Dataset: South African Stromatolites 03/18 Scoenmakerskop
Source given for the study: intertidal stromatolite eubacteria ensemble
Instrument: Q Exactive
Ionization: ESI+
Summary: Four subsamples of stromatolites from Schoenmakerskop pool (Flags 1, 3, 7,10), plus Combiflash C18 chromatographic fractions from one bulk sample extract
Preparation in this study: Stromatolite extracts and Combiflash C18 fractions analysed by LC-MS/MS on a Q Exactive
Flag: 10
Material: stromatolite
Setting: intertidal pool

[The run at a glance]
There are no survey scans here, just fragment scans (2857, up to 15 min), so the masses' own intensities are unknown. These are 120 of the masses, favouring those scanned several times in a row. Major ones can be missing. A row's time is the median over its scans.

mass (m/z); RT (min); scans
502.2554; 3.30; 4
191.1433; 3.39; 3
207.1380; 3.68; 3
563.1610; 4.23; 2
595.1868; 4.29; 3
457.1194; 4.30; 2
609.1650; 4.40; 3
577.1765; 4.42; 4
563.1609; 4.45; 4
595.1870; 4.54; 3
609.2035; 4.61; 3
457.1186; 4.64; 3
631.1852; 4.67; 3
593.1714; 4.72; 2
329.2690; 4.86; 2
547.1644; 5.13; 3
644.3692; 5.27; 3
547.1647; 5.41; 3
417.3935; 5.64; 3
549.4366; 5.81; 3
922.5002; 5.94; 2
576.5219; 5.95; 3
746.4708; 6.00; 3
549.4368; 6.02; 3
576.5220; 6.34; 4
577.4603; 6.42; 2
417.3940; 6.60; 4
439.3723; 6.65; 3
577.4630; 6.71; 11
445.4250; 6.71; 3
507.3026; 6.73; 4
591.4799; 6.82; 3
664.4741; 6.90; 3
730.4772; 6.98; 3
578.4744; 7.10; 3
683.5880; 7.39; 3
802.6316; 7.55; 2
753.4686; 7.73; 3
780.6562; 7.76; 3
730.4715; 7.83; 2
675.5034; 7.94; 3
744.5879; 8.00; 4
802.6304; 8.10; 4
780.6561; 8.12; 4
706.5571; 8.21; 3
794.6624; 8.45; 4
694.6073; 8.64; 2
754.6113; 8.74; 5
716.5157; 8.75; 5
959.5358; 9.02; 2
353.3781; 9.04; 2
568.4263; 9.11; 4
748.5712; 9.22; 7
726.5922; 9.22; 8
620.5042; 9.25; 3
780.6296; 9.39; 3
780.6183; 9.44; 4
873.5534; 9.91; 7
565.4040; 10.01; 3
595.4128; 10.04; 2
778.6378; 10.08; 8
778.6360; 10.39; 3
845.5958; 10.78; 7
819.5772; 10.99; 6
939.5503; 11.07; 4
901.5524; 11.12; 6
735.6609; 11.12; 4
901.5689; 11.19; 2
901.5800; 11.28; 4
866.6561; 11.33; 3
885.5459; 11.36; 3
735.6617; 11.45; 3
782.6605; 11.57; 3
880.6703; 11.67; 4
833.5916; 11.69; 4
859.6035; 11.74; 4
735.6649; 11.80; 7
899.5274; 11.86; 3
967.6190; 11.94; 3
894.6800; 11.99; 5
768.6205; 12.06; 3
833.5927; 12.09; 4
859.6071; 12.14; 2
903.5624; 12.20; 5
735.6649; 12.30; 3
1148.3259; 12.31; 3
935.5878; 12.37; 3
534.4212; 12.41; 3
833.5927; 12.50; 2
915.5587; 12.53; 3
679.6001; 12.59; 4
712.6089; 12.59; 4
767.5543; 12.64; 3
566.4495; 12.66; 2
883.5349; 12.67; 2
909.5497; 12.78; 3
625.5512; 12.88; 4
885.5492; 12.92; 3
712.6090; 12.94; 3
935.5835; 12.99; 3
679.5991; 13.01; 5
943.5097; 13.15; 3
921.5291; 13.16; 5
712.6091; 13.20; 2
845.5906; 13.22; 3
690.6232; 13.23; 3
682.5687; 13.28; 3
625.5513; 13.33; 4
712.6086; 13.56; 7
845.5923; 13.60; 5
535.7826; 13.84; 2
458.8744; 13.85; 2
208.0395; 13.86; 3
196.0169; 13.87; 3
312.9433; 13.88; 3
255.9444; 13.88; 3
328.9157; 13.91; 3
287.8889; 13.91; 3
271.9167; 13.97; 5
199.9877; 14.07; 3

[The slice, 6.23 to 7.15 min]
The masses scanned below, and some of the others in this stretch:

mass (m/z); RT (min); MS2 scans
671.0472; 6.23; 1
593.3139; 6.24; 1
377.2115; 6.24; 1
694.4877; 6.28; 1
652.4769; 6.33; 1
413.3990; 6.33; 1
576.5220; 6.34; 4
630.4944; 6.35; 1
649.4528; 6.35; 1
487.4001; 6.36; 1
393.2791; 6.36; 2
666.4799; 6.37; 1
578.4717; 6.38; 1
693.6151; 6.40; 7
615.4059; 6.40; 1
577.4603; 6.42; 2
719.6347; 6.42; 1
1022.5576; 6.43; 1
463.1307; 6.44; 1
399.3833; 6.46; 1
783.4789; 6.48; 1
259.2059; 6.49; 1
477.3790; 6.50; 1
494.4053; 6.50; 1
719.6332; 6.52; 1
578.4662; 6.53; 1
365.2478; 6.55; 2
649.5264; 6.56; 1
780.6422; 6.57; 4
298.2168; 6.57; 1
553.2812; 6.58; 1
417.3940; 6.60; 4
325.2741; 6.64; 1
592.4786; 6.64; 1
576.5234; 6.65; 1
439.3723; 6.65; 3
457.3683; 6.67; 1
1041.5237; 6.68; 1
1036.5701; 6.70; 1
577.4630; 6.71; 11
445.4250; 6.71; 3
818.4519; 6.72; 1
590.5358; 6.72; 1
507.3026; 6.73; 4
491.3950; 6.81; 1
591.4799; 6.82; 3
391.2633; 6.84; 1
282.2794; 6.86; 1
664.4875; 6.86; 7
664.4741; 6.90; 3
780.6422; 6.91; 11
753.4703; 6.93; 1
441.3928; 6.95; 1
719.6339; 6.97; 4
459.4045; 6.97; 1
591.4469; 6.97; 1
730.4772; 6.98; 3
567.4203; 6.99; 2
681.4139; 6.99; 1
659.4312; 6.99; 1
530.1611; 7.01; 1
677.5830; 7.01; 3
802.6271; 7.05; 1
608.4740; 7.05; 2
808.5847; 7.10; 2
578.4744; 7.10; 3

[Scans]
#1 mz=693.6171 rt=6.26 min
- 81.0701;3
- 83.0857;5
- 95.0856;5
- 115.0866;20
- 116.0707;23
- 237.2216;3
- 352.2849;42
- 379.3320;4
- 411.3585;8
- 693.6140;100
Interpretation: Small ions: 116.0707 C5H10NO2+, 115.0866 C5H11N2O+, 95.0856 C7H11+, 83.0857 C6H11+, 81.0701 C6H9+.

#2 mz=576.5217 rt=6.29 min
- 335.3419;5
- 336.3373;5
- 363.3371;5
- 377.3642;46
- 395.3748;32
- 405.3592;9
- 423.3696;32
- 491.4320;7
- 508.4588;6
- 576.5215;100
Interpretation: Neutral losses: C5H8 to 508.4588.

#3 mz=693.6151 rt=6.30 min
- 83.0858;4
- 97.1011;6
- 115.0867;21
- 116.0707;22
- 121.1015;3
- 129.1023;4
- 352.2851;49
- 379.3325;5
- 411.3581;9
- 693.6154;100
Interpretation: Ion formula probably C42H81N2O5+. This spectrum alone may not be enough to confirm it. (p = 0.62).
Fragment ions:
- m/z 693.6154 precursor
- m/z 411.3581 C24H47N2O3+
- m/z 379.3325 C23H43N2O2+
- m/z 352.2851 C21H38NO3+
- m/z 129.1023 C6H13N2O+
- m/z 121.1015 C9H13+
- m/z 116.0707 C5H10NO2+
- m/z 115.0867 C5H11N2O+
- m/z 97.1011 C7H13+
- m/z 83.0858 C6H11+

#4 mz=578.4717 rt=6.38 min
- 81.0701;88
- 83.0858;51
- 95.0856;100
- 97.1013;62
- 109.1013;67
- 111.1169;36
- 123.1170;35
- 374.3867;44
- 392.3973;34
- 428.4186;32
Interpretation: [M+H]+ of C32H64O8; a weak lead is CC(O)CCCCCCCCCCCCCCCCCCCCCC(O)CCOC1OC(CO)C(O)C(O)C1O or something close to it. The selected precursor is its M+1 isotope peak. (p = 0.68)

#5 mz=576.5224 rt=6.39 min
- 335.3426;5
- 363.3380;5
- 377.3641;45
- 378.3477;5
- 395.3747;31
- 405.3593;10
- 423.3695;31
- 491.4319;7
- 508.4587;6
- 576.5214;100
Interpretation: Neutral losses: C5H8 to 508.4587.

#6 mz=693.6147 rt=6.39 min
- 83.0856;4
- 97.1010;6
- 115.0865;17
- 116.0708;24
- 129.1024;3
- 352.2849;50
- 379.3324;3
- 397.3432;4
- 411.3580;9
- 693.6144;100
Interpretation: Ion formula probably C42H81N2O5+. This spectrum alone may not be enough to confirm it. (p = 0.63).
Fragment ions:
- m/z 693.6144 precursor
- m/z 411.3580 C24H47N2O3+
- m/z 397.3432 C23H45N2O3+
- m/z 379.3324 C23H43N2O2+
- m/z 352.2849 C21H38NO3+
- m/z 129.1024 C6H13N2O+
- m/z 116.0708 C5H10NO2+
- m/z 115.0865 C5H11N2O+
- m/z 97.1010 C7H13+
- m/z 83.0856 C6H11+

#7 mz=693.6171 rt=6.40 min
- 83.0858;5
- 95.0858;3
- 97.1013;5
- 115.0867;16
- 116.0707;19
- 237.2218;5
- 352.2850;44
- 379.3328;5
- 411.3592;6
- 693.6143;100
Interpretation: Small ions: 116.0707 C5H10NO2+, 115.0867 C5H11N2O+, 97.1013 C7H13+, 95.0858 C7H11+, 83.0858 C6H11+. Ranked ion formulas (unconfirmed): C42H81N2O5+ 0.12.

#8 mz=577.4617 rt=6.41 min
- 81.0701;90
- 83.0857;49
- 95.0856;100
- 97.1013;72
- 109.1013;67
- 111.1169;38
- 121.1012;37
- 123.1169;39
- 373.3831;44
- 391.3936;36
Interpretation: Ranked ion formulas (unconfirmed): C39H61O3+ 0.80. If C39H61O3+: fragment formulas: 391.3936 C27H51O+, 373.3831 C27H49+, 123.1169 C9H15+, 121.1012 C9H13+, 111.1169 C8H15+, 109.1013 C8H13+, 97.1013 C7H13+, 95.0856 C7H11+, 83.0857 C6H11+, 81.0701 C6H9+.

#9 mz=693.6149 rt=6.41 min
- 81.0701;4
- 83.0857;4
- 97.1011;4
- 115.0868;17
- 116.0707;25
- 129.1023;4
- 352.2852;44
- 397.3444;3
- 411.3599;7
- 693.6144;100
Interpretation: Small ions: 129.1023 C6H13N2O+, 116.0707 C5H10NO2+, 115.0868 C5H11N2O+, 97.1011 C7H13+, 83.0857 C6H11+, 81.0701 C6H9+. Ranked ion formulas (unconfirmed): C42H81N2O5+ 0.45.

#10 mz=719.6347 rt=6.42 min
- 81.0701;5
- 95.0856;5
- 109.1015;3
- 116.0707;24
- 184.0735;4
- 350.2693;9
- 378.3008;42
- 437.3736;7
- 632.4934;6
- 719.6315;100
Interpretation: Ion formula probably C44H83N2O5+. (p = 0.52).
Fragment ions:
- m/z 719.6315 precursor
- m/z 437.3736 C26H49N2O3+
- m/z 378.3008 C23H40NO3+
- m/z 350.2693 C21H36NO3+
- m/z 116.0707 C5H10NO2+
- m/z 109.1015 C8H13+
- m/z 95.0856 C7H11+
- m/z 81.0701 C6H9+

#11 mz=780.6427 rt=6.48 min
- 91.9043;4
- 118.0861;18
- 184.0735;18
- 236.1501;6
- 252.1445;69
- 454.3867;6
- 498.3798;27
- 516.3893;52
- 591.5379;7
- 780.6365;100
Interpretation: Small ions: 118.0861 C5H12NO2+.

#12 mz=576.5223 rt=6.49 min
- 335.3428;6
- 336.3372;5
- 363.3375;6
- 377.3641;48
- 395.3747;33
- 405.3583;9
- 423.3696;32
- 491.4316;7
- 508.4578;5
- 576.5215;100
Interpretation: Neutral losses: C5H8 to 508.4578.

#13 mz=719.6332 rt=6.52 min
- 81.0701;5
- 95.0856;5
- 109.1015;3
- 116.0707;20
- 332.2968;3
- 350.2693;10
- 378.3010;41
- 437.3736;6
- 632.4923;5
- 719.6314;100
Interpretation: Small ions: 116.0707 C5H10NO2+, 109.1015 C8H13+, 95.0856 C7H11+, 81.0701 C6H9+. Ranked ion formulas (unconfirmed): C44H83N2O5+ 0.11.

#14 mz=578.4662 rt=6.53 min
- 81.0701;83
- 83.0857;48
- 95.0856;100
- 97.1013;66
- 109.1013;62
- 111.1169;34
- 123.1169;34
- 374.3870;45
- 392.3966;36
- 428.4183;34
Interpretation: Small ions: 123.1169 C9H15+, 111.1169 C8H15+, 109.1013 C8H13+, 97.1013 C7H13+, 95.0856 C7H11+, 83.0857 C6H11+, 81.0701 C6H9+.

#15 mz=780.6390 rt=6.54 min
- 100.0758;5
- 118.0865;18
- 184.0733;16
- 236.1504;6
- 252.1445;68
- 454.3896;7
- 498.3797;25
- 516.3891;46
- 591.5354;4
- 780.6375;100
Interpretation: Ion formula probably C46H86NO8+. (p = 0.62).
Fragment ions:
- m/z 780.6375 precursor
- m/z 591.5354 C38H71O4+
- m/z 516.3891 C28H54NO7+
- m/z 498.3797 C28H52NO6+
- m/z 454.3896 C27H52NO4+
- m/z 252.1445 C10H22NO6+
- m/z 236.1504 C10H22NO5+
- m/z 118.0865 C5H12NO2+
- m/z 100.0758 C5H10NO+

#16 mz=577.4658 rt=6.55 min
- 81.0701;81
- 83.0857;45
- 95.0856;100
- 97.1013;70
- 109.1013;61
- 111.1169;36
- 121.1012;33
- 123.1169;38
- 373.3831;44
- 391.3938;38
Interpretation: [M+H]+ of C32H64O8; a weak lead is CC(O)CCCCCCCCCCCCCCCCCCCCCC(O)CCOC1OC(CO)C(O)C(O)C1O or something close to it. This scan alone may not settle the call. (p = 0.59).
Fragment ions:
- m/z 123.1169 C9H15+
- m/z 121.1012 C9H13+
- m/z 111.1169 C8H15+
- m/z 109.1013 C8H13+
- m/z 97.1013 C7H13+
- m/z 95.0856 C7H11+
- m/z 83.0857 C6H11+
- m/z 81.0701 C6H9+

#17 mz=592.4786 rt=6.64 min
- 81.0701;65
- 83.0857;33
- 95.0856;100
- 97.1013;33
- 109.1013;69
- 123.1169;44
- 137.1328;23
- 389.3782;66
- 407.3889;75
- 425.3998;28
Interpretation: Small ions: 137.1328 C10H17+, 123.1169 C9H15+, 109.1013 C8H13+, 97.1013 C7H13+, 95.0856 C7H11+, 83.0857 C6H11+, 81.0701 C6H9+.

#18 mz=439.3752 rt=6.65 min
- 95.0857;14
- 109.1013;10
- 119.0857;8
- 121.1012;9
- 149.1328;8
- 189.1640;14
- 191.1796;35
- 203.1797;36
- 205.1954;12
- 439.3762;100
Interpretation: Ion C25H52NaO4+, likely [M+Na]+ of C25H52O4; structure open. This ion alone may not settle the call. (p = 0.88).
Fragment ions:
- m/z 439.3762 precursor
- m/z 205.1954 C15H25+
- m/z 203.1797 C15H23+
- m/z 191.1796 C14H23+
- m/z 189.1640 C14H21+
- m/z 149.1328 C11H17+
- m/z 121.1012 C9H13+
- m/z 119.0857 C9H11+
- m/z 109.1013 C8H13+
- m/z 95.0857 C7H11+

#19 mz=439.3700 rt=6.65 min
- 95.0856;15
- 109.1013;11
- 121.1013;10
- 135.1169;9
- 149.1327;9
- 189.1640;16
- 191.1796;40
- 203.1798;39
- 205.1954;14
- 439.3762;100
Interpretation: Small ions: 149.1327 C11H17+, 135.1169 C10H15+, 121.1013 C9H13+, 109.1013 C8H13+, 95.0856 C7H11+. Ranked ion formulas (unconfirmed): C27H52O2P+ 0.27; C29H47N2O+ 0.10.

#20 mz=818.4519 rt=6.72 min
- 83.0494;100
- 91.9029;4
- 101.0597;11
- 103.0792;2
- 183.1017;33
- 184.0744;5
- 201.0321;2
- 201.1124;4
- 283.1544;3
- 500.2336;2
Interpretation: Small ions: 101.0597 C5H9O2+, 83.0494 C5H7O+.

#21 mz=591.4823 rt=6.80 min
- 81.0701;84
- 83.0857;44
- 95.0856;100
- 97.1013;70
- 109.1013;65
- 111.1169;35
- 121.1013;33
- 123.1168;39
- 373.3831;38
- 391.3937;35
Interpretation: Small ions: 123.1168 C9H15+, 121.1013 C9H13+, 111.1169 C8H15+, 109.1013 C8H13+, 97.1013 C7H13+, 95.0856 C7H11+, 83.0857 C6H11+, 81.0701 C6H9+. Ranked ion formulas (unconfirmed): C37H67O3S+ 0.12.

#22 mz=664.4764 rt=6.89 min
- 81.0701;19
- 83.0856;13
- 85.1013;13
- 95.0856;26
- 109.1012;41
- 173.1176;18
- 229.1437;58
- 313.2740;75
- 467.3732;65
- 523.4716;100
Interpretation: Small ions: 173.1176 C9H17O3+, 109.1012 C8H13+, 95.0856 C7H11+, 85.1013 C6H13+, 83.0856 C6H11+, 81.0701 C6H9+. Ranked ion formulas (unconfirmed): C38H66NO8+ 0.35.

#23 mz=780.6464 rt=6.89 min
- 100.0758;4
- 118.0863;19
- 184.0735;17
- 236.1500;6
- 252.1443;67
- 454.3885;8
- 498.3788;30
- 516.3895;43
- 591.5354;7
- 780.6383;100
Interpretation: Small ions: 118.0863 C5H12NO2+, 100.0758 C5H10NO+.

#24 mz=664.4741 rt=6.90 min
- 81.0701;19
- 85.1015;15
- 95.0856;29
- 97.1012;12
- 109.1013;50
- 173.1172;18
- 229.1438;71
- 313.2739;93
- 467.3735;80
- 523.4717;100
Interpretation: Small ions: 109.1013 C8H13+, 97.1012 C7H13+, 95.0856 C7H11+, 85.1015 C6H13+, 81.0701 C6H9+.

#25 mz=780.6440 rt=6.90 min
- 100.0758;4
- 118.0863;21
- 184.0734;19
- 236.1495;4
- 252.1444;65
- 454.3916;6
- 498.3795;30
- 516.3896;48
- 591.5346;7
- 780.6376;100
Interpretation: Small ions: 118.0863 C5H12NO2+, 100.0758 C5H10NO+.

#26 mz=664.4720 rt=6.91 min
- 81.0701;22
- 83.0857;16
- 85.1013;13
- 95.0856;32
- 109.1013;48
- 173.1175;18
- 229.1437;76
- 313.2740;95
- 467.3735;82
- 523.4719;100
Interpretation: Small ions: 173.1175 C9H17O3+, 109.1013 C8H13+, 95.0856 C7H11+, 85.1013 C6H13+, 83.0857 C6H11+, 81.0701 C6H9+. Ranked ion formulas (unconfirmed): C38H67NO6P+ 0.33.

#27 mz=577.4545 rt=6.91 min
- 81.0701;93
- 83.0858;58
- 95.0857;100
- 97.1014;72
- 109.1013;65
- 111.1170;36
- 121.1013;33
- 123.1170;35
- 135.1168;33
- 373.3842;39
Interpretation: Small ions: 135.1168 C10H15+, 123.1170 C9H15+, 121.1013 C9H13+, 111.1170 C8H15+, 109.1013 C8H13+, 97.1014 C7H13+, 95.0857 C7H11+, 83.0858 C6H11+, 81.0701 C6H9+.

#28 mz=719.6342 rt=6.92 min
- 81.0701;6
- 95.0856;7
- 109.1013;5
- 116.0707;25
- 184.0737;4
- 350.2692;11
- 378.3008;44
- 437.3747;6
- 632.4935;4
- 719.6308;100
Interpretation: Ion formula probably C44H83N2O5+. (p = 0.52).
Fragment ions:
- m/z 719.6308 precursor
- m/z 437.3747 C26H49N2O3+
- m/z 378.3008 C23H40NO3+
- m/z 350.2692 C21H36NO3+
- m/z 116.0707 C5H10NO2+
- m/z 109.1013 C8H13+
- m/z 95.0856 C7H11+
- m/z 81.0701 C6H9+

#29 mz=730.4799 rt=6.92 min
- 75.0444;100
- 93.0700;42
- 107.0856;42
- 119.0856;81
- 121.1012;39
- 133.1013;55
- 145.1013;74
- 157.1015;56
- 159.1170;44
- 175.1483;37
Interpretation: Small ions: 159.1170 C12H15+, 157.1015 C12H13+, 145.1013 C11H13+, 133.1013 C10H13+, 121.1012 C9H13+, 119.0856 C9H11+, 107.0856 C8H11+, 93.0700 C7H9+, 75.0444 C3H7O2+. Ranked ion formulas (unconfirmed): C42H69NO7P+ 0.20.

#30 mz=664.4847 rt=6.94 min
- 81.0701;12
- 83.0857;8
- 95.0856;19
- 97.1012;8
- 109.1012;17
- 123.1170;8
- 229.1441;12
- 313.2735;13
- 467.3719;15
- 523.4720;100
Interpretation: Small ions: 123.1170 C9H15+, 109.1012 C8H13+, 97.1012 C7H13+, 95.0856 C7H11+, 83.0857 C6H11+, 81.0701 C6H9+. Ranked ion formulas (unconfirmed): C35H70NO8S+ 0.14.

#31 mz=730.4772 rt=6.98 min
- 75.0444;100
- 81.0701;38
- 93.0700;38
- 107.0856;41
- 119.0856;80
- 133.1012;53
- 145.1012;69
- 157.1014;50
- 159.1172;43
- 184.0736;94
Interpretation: Small ions: 159.1172 C12H15+, 157.1014 C12H13+, 145.1012 C11H13+, 133.1012 C10H13+, 119.0856 C9H11+, 107.0856 C8H11+, 93.0700 C7H9+, 81.0701 C6H9+, 75.0444 C3H7O2+.

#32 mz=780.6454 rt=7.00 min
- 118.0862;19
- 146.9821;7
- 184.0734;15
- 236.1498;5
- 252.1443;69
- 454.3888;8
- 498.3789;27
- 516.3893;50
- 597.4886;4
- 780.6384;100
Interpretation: Small ions: 118.0862 C5H12NO2+.

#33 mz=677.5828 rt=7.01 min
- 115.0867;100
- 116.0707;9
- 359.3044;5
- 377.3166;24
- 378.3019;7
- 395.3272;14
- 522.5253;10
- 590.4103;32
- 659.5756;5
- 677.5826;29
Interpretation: Ion C41H77N2O5+, likely [M+H]+ of C41H76N2O5; structure open. (p = 0.88).
Chance of each structure for C41H76N2O5 [M+H]+:
- CCCCCCCCC=CCCCCCCCC(=O)OC(C=CCCCCCCCC)CCCCCCC(=O)NC(CCCN)C(=O)O, p=0.06
- CCCCCCCCC=CCCCCCCCC(=O)OC(CCCCCC=CCCCCCCCC)CC(=O)NC(CCCN)C(=O)O (in silico), p=0.05
- not listed, p=0.89
Fragment ions:
- m/z 677.5826 precursor
- m/z 659.5756 C41H75N2O4+
- m/z 522.5253 C34H68NO2+
- m/z 395.3272 C23H43N2O3+
- m/z 378.3019 C23H40NO3+
- m/z 377.3166 C23H41N2O2+
- m/z 359.3044 C23H39N2O+
- m/z 116.0707 C5H10NO2+
- m/z 115.0867 C5H11N2O+

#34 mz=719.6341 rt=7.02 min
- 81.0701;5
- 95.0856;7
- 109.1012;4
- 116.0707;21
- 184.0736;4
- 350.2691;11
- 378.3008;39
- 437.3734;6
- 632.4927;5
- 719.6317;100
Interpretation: Ion formula probably C44H83N2O5+. (p = 0.52).
Fragment ions:
- m/z 719.6317 precursor
- m/z 437.3734 C26H49N2O3+
- m/z 378.3008 C23H40NO3+
- m/z 350.2691 C21H36NO3+
- m/z 116.0707 C5H10NO2+
- m/z 109.1012 C8H13+
- m/z 95.0856 C7H11+
- m/z 81.0701 C6H9+

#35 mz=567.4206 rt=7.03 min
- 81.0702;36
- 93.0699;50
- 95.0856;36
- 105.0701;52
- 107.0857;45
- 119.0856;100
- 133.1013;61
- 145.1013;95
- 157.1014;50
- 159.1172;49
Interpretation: Ion C40H55O2+, likely [M+H]+ of C40H54O2; structure open. (p = 0.84). Class: Prenol lipids.
Fragment ions:
- m/z 159.1172 C12H15+
- m/z 157.1014 C12H13+
- m/z 145.1013 C11H13+
- m/z 133.1013 C10H13+
- m/z 119.0856 C9H11+
- m/z 107.0857 C8H11+
- m/z 105.0701 C8H9+
- m/z 95.0856 C7H11+
- m/z 93.0699 C7H9+
- m/z 81.0702 C6H9+

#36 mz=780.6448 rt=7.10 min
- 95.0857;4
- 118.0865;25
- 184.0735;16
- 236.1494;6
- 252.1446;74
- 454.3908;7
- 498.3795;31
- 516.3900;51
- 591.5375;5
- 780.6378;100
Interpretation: Small ions: 118.0865 C5H12NO2+, 95.0857 C7H11+.

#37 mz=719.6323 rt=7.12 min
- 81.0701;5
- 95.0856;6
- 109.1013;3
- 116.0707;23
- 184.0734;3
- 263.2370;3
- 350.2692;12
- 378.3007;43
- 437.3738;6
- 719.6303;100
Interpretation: Ion formula probably C44H83N2O5+. (p = 0.52).
Fragment ions:
- m/z 719.6303 precursor
- m/z 437.3738 C26H49N2O3+
- m/z 378.3007 C23H40NO3+
- m/z 350.2692 C21H36NO3+
- m/z 263.2370 C18H31O+
- m/z 116.0707 C5H10NO2+
- m/z 109.1013 C8H13+
- m/z 95.0856 C7H11+
- m/z 81.0701 C6H9+

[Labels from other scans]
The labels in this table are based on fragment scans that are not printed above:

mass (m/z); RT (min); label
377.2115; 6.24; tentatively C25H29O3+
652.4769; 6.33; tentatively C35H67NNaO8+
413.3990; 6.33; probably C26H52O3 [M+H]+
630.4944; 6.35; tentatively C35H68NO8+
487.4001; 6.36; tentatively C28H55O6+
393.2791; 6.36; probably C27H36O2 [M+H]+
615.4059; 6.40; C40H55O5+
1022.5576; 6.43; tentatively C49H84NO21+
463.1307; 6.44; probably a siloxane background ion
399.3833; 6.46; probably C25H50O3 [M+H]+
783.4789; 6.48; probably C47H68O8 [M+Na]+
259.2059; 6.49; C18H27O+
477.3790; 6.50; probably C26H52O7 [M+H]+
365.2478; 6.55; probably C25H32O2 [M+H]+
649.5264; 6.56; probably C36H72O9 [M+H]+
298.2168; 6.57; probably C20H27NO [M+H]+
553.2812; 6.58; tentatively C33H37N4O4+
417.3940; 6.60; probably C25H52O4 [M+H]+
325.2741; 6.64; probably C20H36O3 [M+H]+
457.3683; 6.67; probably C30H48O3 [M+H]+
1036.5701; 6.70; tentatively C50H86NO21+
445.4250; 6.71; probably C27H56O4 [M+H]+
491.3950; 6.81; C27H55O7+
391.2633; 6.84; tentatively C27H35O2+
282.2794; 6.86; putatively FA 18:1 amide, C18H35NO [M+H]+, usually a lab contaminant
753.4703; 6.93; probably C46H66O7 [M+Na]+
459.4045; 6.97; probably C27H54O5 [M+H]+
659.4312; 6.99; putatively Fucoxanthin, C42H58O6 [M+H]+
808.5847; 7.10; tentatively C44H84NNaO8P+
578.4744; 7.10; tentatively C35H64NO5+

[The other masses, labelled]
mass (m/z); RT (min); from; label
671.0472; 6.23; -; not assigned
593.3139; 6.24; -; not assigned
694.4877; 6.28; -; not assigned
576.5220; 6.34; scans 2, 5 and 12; not assigned
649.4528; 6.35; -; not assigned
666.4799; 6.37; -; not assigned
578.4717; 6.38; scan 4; perhaps an isotope peak of C32H65O8+
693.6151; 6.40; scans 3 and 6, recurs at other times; tentatively C42H81N2O5+ (perhaps background, or a peak's tail)
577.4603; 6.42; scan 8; not assigned
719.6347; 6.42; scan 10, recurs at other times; tentatively C44H83N2O5+ (perhaps background, or a peak's tail)
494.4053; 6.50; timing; probably [M+NH4]+ of the molecule that gives 477.3790 (C26H52O7)
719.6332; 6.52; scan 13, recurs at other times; not assigned (perhaps background, or a peak's tail)
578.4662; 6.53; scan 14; not assigned
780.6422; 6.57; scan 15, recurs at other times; tentatively C46H86NO8+ (perhaps background, or a peak's tail)
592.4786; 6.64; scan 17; not assigned
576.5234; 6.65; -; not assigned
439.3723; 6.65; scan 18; probably C25H52O4 [M+Na]+
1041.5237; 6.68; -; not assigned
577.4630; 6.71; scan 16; tentatively CC(O)CCCCCCCCCCCCCCCCCCCCCC(O)CCOC1OC(CO)C(O)C(O)C1O or an isomer, C32H64O8 [M+H]+
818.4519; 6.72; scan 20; not assigned
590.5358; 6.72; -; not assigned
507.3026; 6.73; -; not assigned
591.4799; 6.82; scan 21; not assigned
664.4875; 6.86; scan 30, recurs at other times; not assigned (perhaps background, or a peak's tail)
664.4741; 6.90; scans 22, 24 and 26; not assigned
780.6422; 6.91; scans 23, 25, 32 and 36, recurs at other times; not assigned (perhaps background, or a peak's tail)
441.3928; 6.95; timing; probably [M+H-H2O]+ of the molecule that gives 459.4045 (C27H54O5)
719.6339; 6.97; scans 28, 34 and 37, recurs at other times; tentatively C44H83N2O5+ (perhaps background, or a peak's tail)
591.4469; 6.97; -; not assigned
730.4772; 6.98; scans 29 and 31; not assigned
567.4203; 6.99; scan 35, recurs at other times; probably C40H54O2 [M+H]+ (perhaps background, or a peak's tail)
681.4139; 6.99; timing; probably [M+Na]+ of the molecule that gives 659.4312 (putatively Fucoxanthin)
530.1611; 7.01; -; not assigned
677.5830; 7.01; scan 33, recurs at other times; probably C41H76N2O5 [M+H]+ (perhaps background, or a peak's tail)
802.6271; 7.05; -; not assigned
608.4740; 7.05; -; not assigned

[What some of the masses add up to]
- At 6.50 min, 2 masses probably come from one molecule, C26H52O7: 477.3790 [M+H]+ and 494.4053 [M+NH4]+.
- At 6.97 min, 2 masses probably come from one molecule, C27H54O5: 459.4045 [M+H]+ and 441.3928 [M+H-H2O]+.
- At 6.99 min, 2 masses probably come from one molecule, putatively Fucoxanthin (C42H58O6): 659.4312 [M+H]+ and 681.4139 [M+Na]+.